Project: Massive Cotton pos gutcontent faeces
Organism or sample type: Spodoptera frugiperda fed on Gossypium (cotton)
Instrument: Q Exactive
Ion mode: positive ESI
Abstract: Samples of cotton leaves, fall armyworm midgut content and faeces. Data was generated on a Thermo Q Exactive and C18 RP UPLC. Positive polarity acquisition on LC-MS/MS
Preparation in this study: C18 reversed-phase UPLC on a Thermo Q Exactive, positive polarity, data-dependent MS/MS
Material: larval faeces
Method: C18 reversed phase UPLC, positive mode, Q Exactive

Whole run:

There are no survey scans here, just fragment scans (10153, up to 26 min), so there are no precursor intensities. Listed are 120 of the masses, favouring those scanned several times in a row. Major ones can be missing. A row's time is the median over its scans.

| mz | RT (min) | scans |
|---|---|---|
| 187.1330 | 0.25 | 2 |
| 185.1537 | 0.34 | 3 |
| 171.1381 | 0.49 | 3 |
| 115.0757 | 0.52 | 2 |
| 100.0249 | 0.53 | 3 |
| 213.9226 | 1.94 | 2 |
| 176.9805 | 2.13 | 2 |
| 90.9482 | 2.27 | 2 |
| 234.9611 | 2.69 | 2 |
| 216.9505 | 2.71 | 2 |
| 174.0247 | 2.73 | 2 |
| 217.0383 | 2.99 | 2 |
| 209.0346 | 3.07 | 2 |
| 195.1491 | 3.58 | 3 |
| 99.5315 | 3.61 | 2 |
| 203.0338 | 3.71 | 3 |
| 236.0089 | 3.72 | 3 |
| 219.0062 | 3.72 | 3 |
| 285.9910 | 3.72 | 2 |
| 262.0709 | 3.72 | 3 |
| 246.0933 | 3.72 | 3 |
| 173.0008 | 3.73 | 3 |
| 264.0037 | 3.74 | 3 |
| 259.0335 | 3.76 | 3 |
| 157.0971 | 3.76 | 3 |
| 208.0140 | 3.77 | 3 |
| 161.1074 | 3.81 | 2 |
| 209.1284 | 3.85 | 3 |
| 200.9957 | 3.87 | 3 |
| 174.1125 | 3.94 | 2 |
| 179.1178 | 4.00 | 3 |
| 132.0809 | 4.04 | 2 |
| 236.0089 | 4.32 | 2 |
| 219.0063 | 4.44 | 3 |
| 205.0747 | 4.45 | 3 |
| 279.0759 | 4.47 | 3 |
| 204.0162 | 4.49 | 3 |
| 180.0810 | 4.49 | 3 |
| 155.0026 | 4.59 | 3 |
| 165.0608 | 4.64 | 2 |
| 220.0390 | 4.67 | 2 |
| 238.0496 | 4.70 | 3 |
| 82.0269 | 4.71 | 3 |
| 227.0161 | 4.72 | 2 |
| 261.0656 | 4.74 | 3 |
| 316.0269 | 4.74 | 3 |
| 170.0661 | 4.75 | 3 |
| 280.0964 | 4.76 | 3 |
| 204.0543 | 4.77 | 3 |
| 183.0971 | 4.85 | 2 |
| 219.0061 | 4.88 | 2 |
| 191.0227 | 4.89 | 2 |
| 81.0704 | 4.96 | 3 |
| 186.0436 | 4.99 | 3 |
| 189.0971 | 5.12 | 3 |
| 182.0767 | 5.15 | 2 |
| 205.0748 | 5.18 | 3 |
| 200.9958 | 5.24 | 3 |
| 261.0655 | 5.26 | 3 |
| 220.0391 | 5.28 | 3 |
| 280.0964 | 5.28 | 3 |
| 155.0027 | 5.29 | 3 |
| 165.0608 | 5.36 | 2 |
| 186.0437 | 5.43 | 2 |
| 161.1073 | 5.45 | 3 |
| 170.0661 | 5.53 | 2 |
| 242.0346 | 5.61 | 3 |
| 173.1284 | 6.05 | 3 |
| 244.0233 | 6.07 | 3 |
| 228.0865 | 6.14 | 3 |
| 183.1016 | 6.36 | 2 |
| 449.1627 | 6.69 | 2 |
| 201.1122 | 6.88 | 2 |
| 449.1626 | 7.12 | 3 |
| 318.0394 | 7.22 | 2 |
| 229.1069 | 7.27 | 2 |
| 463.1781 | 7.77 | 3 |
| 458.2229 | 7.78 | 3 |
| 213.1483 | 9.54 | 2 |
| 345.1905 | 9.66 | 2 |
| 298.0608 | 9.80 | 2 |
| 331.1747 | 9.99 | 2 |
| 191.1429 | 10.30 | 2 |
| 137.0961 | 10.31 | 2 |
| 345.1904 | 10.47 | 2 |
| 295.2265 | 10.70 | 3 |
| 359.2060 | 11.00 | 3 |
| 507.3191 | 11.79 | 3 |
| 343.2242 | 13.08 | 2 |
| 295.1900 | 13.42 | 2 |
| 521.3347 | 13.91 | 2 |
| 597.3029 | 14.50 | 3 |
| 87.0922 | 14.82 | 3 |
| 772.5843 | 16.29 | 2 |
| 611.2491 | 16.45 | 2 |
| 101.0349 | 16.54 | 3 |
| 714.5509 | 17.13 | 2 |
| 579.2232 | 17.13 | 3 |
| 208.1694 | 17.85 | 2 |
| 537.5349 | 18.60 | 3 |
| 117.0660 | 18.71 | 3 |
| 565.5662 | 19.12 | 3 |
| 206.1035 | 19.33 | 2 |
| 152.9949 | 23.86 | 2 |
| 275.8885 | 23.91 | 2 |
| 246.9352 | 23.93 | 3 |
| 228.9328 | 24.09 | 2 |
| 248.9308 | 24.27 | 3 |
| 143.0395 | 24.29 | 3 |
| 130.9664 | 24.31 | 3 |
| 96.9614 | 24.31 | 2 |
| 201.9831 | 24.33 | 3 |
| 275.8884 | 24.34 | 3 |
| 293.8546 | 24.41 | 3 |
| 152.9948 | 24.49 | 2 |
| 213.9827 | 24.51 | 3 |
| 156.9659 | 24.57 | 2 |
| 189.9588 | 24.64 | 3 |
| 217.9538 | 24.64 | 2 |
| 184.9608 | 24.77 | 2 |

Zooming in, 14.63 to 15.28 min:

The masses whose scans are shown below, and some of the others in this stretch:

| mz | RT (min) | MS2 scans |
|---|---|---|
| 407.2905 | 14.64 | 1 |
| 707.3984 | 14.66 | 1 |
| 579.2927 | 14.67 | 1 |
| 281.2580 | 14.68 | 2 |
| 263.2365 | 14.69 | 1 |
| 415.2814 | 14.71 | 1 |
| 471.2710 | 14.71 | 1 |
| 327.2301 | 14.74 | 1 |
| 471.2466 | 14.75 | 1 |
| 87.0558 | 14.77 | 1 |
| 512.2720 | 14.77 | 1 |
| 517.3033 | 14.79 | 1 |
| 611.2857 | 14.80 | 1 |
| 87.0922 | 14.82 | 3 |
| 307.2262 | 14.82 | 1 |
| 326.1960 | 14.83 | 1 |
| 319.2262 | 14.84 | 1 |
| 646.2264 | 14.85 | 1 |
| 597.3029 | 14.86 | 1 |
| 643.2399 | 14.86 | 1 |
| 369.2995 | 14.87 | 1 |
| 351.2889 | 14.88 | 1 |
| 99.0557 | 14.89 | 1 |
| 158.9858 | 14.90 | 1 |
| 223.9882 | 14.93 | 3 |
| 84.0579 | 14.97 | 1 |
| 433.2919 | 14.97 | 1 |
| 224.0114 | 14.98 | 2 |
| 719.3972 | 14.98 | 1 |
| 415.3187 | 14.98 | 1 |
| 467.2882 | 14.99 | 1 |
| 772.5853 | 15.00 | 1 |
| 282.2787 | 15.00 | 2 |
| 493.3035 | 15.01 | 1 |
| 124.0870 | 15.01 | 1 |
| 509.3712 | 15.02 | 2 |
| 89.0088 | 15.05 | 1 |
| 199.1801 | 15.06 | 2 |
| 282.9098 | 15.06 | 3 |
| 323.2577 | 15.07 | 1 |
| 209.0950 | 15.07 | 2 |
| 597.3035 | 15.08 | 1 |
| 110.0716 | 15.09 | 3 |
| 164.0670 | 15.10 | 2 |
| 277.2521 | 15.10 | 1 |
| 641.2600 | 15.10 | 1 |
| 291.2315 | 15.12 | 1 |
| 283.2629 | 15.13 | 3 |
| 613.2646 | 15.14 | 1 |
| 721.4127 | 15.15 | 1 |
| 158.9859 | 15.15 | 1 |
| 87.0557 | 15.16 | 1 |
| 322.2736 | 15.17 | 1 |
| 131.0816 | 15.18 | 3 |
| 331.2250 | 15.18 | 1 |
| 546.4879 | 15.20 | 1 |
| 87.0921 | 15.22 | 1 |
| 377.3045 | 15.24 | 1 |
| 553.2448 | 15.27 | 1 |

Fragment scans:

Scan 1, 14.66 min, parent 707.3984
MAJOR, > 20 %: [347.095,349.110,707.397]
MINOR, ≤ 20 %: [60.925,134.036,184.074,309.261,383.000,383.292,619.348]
Tentative composition C36H60NaO12+.
Peak assignments:
  347.095 = C12H20NaO10+
  349.110 = C12H22NaO10+
  383.292 = C24H40NaO2+
  707.397 = C36H60NaO12+ precursor

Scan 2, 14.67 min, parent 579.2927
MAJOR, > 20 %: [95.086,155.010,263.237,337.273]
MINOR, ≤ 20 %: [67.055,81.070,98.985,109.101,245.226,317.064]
Tentative composition C27H48O11P+. Likely class: Glycerophospholipids.
Peak assignments:
  67.055 = C5H7+
  81.070 = C6H9+
  95.086 = C7H11+
  98.985 = H4O4P+
  109.101 = C8H13+
  155.010 = C3H8O5P+
  263.237 = C18H31O+
  317.064 = C9H18O10P+

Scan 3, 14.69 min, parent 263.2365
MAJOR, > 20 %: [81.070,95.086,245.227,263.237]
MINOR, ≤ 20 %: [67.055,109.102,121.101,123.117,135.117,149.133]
Ion formula C18H31O+; adduct and structure open.
Peak assignments:
  67.055 = C5H7+
  81.070 = C6H9+
  95.086 = C7H11+
  109.102 = C8H13+
  121.101 = C9H13+
  123.117 = C9H15+
  135.117 = C10H15+
  149.133 = C11H17+
  245.227 = C18H29+ (H2O lost)
  263.237 = C18H31O+ precursor

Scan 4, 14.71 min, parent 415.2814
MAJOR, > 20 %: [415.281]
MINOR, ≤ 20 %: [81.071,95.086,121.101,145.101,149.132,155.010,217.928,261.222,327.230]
Tentative composition C24H40NaO4+.
Peak assignments:
  81.071 = C6H9+
  95.086 = C7H11+
  121.101 = C9H13+
  145.101 = C11H13+
  149.132 = C11H17+
  261.222 = C18H29O+
  327.230 = C20H32NaO2+ (C4H8O2 lost)
  415.281 = C24H40NaO4+ precursor

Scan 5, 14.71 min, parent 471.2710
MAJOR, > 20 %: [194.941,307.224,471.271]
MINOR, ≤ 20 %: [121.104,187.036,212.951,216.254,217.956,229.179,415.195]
Tentative composition C26H40NaO6+.

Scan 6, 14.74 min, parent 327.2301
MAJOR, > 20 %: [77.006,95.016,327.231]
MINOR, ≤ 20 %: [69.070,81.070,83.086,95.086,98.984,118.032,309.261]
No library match. No confident formula. Small ions: 83.086 C6H11+, 81.070 C6H9+.

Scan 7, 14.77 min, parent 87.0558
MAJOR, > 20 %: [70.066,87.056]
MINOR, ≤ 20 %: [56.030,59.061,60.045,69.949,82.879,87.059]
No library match. No confident formula. Small ions: 59.061 C2H7N2+.

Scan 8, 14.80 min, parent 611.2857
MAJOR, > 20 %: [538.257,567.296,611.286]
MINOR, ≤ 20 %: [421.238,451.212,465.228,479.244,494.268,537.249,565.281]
Ion C35H39N4O6+, likely [M+H]+ of C35H38N4O6; structure open. Likely class: Tetrapyrroles and derivatives.
Peak assignments:
  537.249 = C32H33N4O4+ (C3H6O2 lost)
  538.257 = C32H34N4O4+•
  565.281 = C34H37N4O4+ (CH2O2 lost)
  567.296 = C34H39N4O4+ (CO2 lost)
  611.286 = C35H39N4O6+ precursor
Ranked candidates for C35H38N4O6 [M+H]+:
  CCC1=C(C)C2=NC1=CC1=NC(=C(CC(=O)OC)C3=NC(=CC4=NC(=C2)C(CC)=C4C)C(C)C3CCC(=O)O)C(C(=O)O)=C1C (in silico) 0.06
  CCC1c2cc3[nH]c4c(c3C)C(=O)C(C(=O)O)c4c3nc(cc4[nH]c(cc(n2)C1C)c(C(C)=O)c4C)C(C)C3CCC(=O)OC 0.06
  none of these 0.88

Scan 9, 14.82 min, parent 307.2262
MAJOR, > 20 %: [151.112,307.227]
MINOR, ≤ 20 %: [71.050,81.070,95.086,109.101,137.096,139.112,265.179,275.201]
Tentative composition C19H31O3+. A better scan would help confirm this.
Peak assignments:
  71.050 = C4H7O+
  81.070 = C6H9+
  95.086 = C7H11+
  109.101 = C8H13+
  137.096 = C9H13O+
  139.112 = C9H15O+
  151.112 = C10H15O+
  275.201 = C18H27O2+ (CH4O lost)
  307.227 = C19H31O3+ precursor
Ranked candidates for C19H30O3 [M+H]+:
  CCC=CCC1C(=O)C=CC1CCCCCCCC(=O)OC 0.06
  none of these 0.94

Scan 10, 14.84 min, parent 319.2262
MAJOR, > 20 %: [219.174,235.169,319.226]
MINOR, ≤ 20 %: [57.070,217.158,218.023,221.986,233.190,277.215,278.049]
Ion formula C20H31O3+; adduct and structure open.
Peak assignments:
  57.070 = C4H9+
  219.174 = C15H23O+
  233.190 = C16H25O+ (C4H6O2 lost)
  235.169 = C15H23O2+ (C5H8O lost)
  319.226 = C20H31O3+ precursor

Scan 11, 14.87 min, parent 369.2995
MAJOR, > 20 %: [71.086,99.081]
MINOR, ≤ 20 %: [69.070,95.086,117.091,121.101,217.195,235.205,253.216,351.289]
Ion formula C22H41O4+; adduct and structure open.
Peak assignments:
  69.070 = C5H9+
  71.086 = C5H11+
  95.086 = C7H11+
  99.081 = C6H11O+
  117.091 = C6H13O2+
  121.101 = C9H13+
  235.205 = C16H27O+
  253.216 = C16H29O2+

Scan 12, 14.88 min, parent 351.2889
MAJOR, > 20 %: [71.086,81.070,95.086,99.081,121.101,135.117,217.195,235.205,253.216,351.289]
Tentative composition C22H39O3+.
Peak assignments:
  71.086 = C5H11+
  81.070 = C6H9+
  95.086 = C7H11+
  99.081 = C6H11O+
  121.101 = C9H13+
  135.117 = C10H15+
  217.195 = C16H25+
  235.205 = C16H27O+
  351.289 = C22H39O3+ precursor

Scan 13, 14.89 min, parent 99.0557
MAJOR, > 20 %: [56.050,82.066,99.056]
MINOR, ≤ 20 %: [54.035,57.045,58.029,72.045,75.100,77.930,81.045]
Ion formula C4H7N2O+; adduct and structure open.
Peak assignments:
  54.035 = C3H4N+ (CH3NO lost)
  56.050 = C3H6N+ (HNCO lost)
  57.045 = C2H5N2+ (C2H2O lost)
  58.029 = C2H4NO+ (C2H3N lost)
  72.045 = C3H6NO+ (HCN lost)
  81.045 = C4H5N2+ (H2O lost)
  99.056 = C4H7N2O+ precursor

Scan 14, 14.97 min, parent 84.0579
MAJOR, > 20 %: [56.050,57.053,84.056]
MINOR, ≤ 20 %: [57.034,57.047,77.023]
Ion C3H6N3+, likely [M+H]+ of C3H5N3; structure open.

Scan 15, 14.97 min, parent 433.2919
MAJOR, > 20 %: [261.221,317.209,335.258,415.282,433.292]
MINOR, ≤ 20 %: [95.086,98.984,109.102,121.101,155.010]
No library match. Ranked ion formulas (unconfirmed): C24H42NaO5+, score 0.66. The first would be C24H42O5 as [M+Na]+. Assuming C24H42NaO5+: assigned ions: 415.282 C24H40NaO4+, 317.209 C18H30NaO3+, 261.221 C18H29O+, 121.101 C9H13+, 109.102 C8H13+, 95.086 C7H11+.

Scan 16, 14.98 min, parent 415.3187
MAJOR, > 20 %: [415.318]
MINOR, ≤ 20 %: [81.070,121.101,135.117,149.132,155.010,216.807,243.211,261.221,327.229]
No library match. No confident formula. Small ions: 149.132 C11H17+, 135.117 C10H15+, 121.101 C9H13+, 81.070 C6H9+.

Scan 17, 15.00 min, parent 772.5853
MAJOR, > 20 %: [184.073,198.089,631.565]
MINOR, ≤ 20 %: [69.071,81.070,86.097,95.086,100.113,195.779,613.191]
Ion formula C43H83NO8P+; adduct and structure open. Likely class: Glycerophospholipids.
Peak assignments:
  69.071 = C5H9+
  81.070 = C6H9+
  86.097 = C5H12N+
  95.086 = C7H11+
  100.113 = C6H14N+
  184.073 = C5H15NO4P+
  198.089 = C6H17NO4P+
  631.565 = C41H75O4+

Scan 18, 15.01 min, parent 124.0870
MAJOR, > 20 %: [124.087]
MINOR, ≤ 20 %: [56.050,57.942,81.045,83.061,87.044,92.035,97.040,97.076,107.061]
Ion formula C6H10N3+; adduct and structure open.
Peak assignments:
  56.050 = C3H6N+ (C3H4N2 lost)
  81.045 = C4H5N2+ (C2H5N lost)
  83.061 = C4H7N2+ (C2H3N lost)
  97.076 = C5H9N2+ (HCN lost)
  107.061 = C6H7N2+ (NH3 lost)
  124.087 = C6H10N3+ precursor

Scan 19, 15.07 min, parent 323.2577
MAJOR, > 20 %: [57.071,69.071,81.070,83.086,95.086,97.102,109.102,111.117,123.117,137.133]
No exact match. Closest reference: bempedoic acid, CC(C)(CCCCCC(O)CCCCCC(C)(C)C(=O)O)C(=O)O ([M+H-2H2O]+ 309.2424), shifted by +14.0157 (+CH2). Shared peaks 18, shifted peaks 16. Ion formula C20H35O3+. Probably one more CH2 (methylated form or homolog); the site is not known. The formula is firmer than the structure.
Peak assignments:
  57.071 = C4H9+
  69.071 = C5H9+
  81.070 = C6H9+
  83.086 = C6H11+
  95.086 = C7H11+
  97.102 = C7H13+
  109.102 = C8H13+
  111.117 = C8H15+
  123.117 = C9H15+
  137.133 = C10H17+

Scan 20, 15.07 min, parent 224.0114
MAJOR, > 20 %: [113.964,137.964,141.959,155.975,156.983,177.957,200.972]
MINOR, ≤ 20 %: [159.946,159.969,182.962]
Likely inorganic or metal-containing ion.

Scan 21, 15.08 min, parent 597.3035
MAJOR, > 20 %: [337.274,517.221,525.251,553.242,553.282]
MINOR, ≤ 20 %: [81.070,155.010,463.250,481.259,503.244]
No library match. Ranked ion formulas (unconfirmed): C32H46NaO9+, score 0.32. Small ions: 81.070 C6H9+.

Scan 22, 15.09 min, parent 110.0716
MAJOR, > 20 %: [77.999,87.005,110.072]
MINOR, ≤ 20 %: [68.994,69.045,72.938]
Tentative composition C5H8N3+. A better scan would help confirm this. Some main peaks are unassigned, so the spectrum may be mixed.

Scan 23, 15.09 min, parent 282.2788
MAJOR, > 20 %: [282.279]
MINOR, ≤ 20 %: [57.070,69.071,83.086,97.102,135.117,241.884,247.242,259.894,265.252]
Ion C18H36NO+, likely [M+H]+ of C18H35NO; structure open.
Peak assignments:
  57.070 = C4H9+
  69.071 = C5H9+
  83.086 = C6H11+
  97.102 = C7H13+
  135.117 = C10H15+
  247.242 = C18H31+ (H2O + NH3 lost)
  282.279 = C18H36NO+ precursor

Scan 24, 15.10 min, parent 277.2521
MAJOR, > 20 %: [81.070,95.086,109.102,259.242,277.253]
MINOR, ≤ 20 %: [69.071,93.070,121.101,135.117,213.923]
Ion formula C19H33O+; adduct and structure open.
Peak assignments:
  69.071 = C5H9+
  81.070 = C6H9+
  93.070 = C7H9+
  95.086 = C7H11+
  109.102 = C8H13+
  121.101 = C9H13+
  135.117 = C10H15+
  259.242 = C19H31+ (H2O lost)
  277.253 = C19H33O+ precursor

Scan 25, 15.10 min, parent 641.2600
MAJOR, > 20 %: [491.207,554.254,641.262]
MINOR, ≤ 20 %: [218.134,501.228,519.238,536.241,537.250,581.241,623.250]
Ion C35H37N4O8+, likely [M+H]+ of C35H36N4O8; structure open. Likely class: Tetrapyrroles and derivatives.
Peak assignments:
  519.238 = C31H35O7+
  536.241 = C29H34N3O7+
  581.241 = C33H33N4O6+ (C2H4O2 lost)
  623.250 = C35H35N4O7+ (H2O lost)
  641.262 = C35H37N4O8+ precursor

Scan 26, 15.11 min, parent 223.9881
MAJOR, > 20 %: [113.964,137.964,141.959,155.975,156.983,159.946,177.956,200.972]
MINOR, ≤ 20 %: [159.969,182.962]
Likely inorganic or metal-containing ion.

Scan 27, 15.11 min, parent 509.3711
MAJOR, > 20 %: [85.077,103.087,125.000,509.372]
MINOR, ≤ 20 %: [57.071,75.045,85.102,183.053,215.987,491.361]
Tentative composition C25H54N2O6P+. Likely class: Glycerophospholipids.
Peak assignments:
  57.071 = C4H9+
  75.045 = C3H7O2+
  85.077 = C4H9N2+
  85.102 = C6H13+
  103.087 = C4H11N2O+
  125.000 = C2H6O4P+
  183.053 = C4H12N2O4P+
  491.361 = C25H52N2O5P+ (H2O lost)
  509.372 = C25H54N2O6P+ precursor

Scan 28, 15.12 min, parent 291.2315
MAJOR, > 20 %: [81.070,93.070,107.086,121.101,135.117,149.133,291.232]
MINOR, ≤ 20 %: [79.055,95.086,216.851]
Ion formula C19H31O2+; adduct and structure open. Likely class: Fatty Acyls.
Peak assignments:
  79.055 = C6H7+
  81.070 = C6H9+
  93.070 = C7H9+
  95.086 = C7H11+
  107.086 = C8H11+
  121.101 = C9H13+
  135.117 = C10H15+
  149.133 = C11H17+
  291.232 = C19H31O2+ precursor

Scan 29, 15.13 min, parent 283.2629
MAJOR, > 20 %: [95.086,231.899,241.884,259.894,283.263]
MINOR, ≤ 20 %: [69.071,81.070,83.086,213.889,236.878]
Tentative composition C18H35O2+.

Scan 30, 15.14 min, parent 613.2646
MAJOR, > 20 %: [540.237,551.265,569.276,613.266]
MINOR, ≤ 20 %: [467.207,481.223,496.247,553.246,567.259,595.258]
Ion C33H41O11+; neutral C33H40O11, RDBE 14; structure open.
Peak assignments:
  467.207 = C27H31O7+
  481.223 = C28H33O7+
  496.247 = C29H36O7+•
  540.237 = C30H36O9+•
  551.265 = C32H39O8+ (CH2O3 lost)
  553.246 = C31H37O9+ (C2H4O2 lost)
  567.259 = C32H39O9+ (CH2O2 lost)
  569.276 = C32H41O9+ (CO2 lost)
  613.266 = C33H41O11+ precursor

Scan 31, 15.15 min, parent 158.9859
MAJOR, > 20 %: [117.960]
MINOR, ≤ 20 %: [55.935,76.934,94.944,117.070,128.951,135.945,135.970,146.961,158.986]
Likely inorganic or metal-containing ion.

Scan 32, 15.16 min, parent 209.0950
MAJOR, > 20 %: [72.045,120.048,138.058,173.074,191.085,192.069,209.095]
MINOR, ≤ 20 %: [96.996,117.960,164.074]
Tentative composition C7H17N2O3S+. This spectrum alone may not be enough to confirm it.
Peak assignments:
  72.045 = C3H6NO+
  96.996 = CH5O3S+
  120.048 = C4H10NOS+ (C3H7NO2 lost)
  138.058 = C4H12NO2S+ (C3H5NO lost)
  164.074 = C6H14NO2S+ (CH3NO lost)
  173.074 = C7H13N2OS+ (2 H2O lost)
  191.085 = C7H15N2O2S+ (H2O lost)
  192.069 = C7H14NO3S+ (NH3 lost)
  209.095 = C7H17N2O3S+ precursor

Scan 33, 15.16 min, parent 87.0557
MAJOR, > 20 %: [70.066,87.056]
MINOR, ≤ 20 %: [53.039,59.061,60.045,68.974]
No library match. No confident formula. Small ions: 59.061 C2H7N2+.

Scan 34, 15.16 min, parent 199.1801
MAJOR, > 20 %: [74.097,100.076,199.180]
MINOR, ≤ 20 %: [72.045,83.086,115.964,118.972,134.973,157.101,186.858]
Ion C11H23N2O+, likely [M+H]+ of C11H22N2O; structure open. Likely class: Organic carbonic acids and derivatives.
Peak assignments:
  74.097 = C4H12N+
  83.086 = C6H11+
  100.076 = C5H10NO+ (C6H13N lost)
  199.180 = C11H23N2O+ precursor
Ranked candidates for C11H22N2O [M+H]+:
  3-cyclohexyl-1,1-diethylurea, CCN(CC)C(=O)NC1CCCCC1 0.20
  none of these 0.80

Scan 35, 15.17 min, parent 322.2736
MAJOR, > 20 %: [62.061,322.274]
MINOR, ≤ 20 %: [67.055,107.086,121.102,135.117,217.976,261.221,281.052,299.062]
Fragments are those of a N-acylethanolamine. Mass fits NAE 18:3, C20H35NO2, as [M+H]+.
Peak assignments:
  62.061 = C2H8NO+
  67.055 = C5H7+
  107.086 = C8H11+
  121.102 = C9H13+
  135.117 = C10H15+
  261.221 = C18H29O+ (C2H7NO lost)
  322.274 = C20H36NO2+ precursor

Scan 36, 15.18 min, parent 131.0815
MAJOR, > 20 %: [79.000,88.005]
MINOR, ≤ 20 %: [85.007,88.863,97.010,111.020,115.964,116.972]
Tentative composition C5H11N2O2+. Another ion of the same compound would help confirm this. Some main peaks are unassigned, so the spectrum may be mixed.

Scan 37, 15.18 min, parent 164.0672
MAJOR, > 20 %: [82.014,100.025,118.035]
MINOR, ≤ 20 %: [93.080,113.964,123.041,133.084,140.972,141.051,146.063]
Reads as magnesium adduct ion (MgC6H10N3O+).

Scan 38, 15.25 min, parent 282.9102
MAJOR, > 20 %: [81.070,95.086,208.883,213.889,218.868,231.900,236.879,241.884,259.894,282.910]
Likely inorganic or metal-containing ion.

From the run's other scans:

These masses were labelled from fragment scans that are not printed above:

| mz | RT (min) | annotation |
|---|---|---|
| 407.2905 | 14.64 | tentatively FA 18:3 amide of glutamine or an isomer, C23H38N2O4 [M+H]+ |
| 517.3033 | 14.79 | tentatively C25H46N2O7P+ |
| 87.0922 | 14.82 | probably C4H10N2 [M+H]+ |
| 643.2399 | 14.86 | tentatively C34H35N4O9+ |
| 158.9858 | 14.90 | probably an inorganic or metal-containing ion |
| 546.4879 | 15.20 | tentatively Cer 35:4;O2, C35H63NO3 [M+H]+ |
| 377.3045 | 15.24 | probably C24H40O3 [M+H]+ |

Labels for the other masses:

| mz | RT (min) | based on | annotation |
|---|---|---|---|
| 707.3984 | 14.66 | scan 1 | tentatively C36H60NaO12+ |
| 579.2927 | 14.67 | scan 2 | tentatively C27H48O11P+ |
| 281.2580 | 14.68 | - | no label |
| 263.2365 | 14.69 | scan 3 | C18H31O+ |
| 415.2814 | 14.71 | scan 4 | tentatively C24H40NaO4+ |
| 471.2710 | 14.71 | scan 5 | tentatively C26H40NaO6+ |
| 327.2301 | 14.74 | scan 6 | no label |
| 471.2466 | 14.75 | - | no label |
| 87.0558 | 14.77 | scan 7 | no label |
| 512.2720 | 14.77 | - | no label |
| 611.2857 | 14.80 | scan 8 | probably C35H38N4O6 [M+H]+ |
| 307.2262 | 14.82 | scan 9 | tentatively C19H31O3+ |
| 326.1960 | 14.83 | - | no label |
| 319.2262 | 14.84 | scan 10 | C20H31O3+ |
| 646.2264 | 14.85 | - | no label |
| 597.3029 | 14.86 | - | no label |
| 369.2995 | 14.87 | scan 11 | C22H41O4+ |
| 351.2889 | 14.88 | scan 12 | tentatively C22H39O3+ |
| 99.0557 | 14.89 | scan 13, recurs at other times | C4H7N2O+ (perhaps background, or a peak's tail) |
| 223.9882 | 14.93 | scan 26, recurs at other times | probably an inorganic or metal-containing ion (perhaps background, or a peak's tail) |
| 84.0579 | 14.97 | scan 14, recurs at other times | probably C3H5N3 [M+H]+ (perhaps background, or a peak's tail) |
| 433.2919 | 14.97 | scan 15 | no label |
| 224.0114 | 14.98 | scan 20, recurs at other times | probably an inorganic or metal-containing ion (perhaps background, or a peak's tail) |
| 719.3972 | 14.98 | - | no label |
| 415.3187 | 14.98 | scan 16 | no label |
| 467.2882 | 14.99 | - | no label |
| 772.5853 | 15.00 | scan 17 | C43H83NO8P+ |
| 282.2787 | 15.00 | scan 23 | probably C18H35NO [M+H]+ |
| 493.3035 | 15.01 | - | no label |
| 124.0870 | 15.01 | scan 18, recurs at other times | C6H10N3+ (perhaps background, or a peak's tail) |
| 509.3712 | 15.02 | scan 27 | tentatively C25H54N2O6P+ |
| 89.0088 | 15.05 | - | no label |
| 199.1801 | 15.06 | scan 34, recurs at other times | probably C11H22N2O [M+H]+ (perhaps background, or a peak's tail) |
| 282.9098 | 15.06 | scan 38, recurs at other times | probably an inorganic or metal-containing ion (perhaps background, or a peak's tail) |
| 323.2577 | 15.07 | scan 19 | C20H35O3+ |
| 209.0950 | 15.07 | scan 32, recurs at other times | tentatively C7H17N2O3S+ (perhaps background, or a peak's tail) |
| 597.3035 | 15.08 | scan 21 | no label |
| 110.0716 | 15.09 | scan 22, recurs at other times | tentatively C5H8N3+ (the spectrum may be mixed) (perhaps background, or a peak's tail) |
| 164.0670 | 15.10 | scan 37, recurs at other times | probably a magnesium adduct ion (perhaps background, or a peak's tail) |
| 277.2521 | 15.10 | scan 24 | C19H33O+ |
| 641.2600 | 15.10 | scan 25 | probably C35H36N4O8 [M+H]+ |
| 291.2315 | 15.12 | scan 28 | C19H31O2+ |
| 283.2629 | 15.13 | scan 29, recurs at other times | tentatively C18H35O2+ (perhaps background, or a peak's tail) |
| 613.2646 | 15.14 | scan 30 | C33H41O11+ |
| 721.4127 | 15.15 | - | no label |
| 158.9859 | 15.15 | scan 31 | probably an inorganic or metal-containing ion |
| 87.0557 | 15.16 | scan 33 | no label |
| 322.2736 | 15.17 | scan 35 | NAE 18:3, C20H35NO2 [M+H]+ |
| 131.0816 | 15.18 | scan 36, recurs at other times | tentatively C5H11N2O2+ (the spectrum may be mixed) (perhaps background, or a peak's tail) |
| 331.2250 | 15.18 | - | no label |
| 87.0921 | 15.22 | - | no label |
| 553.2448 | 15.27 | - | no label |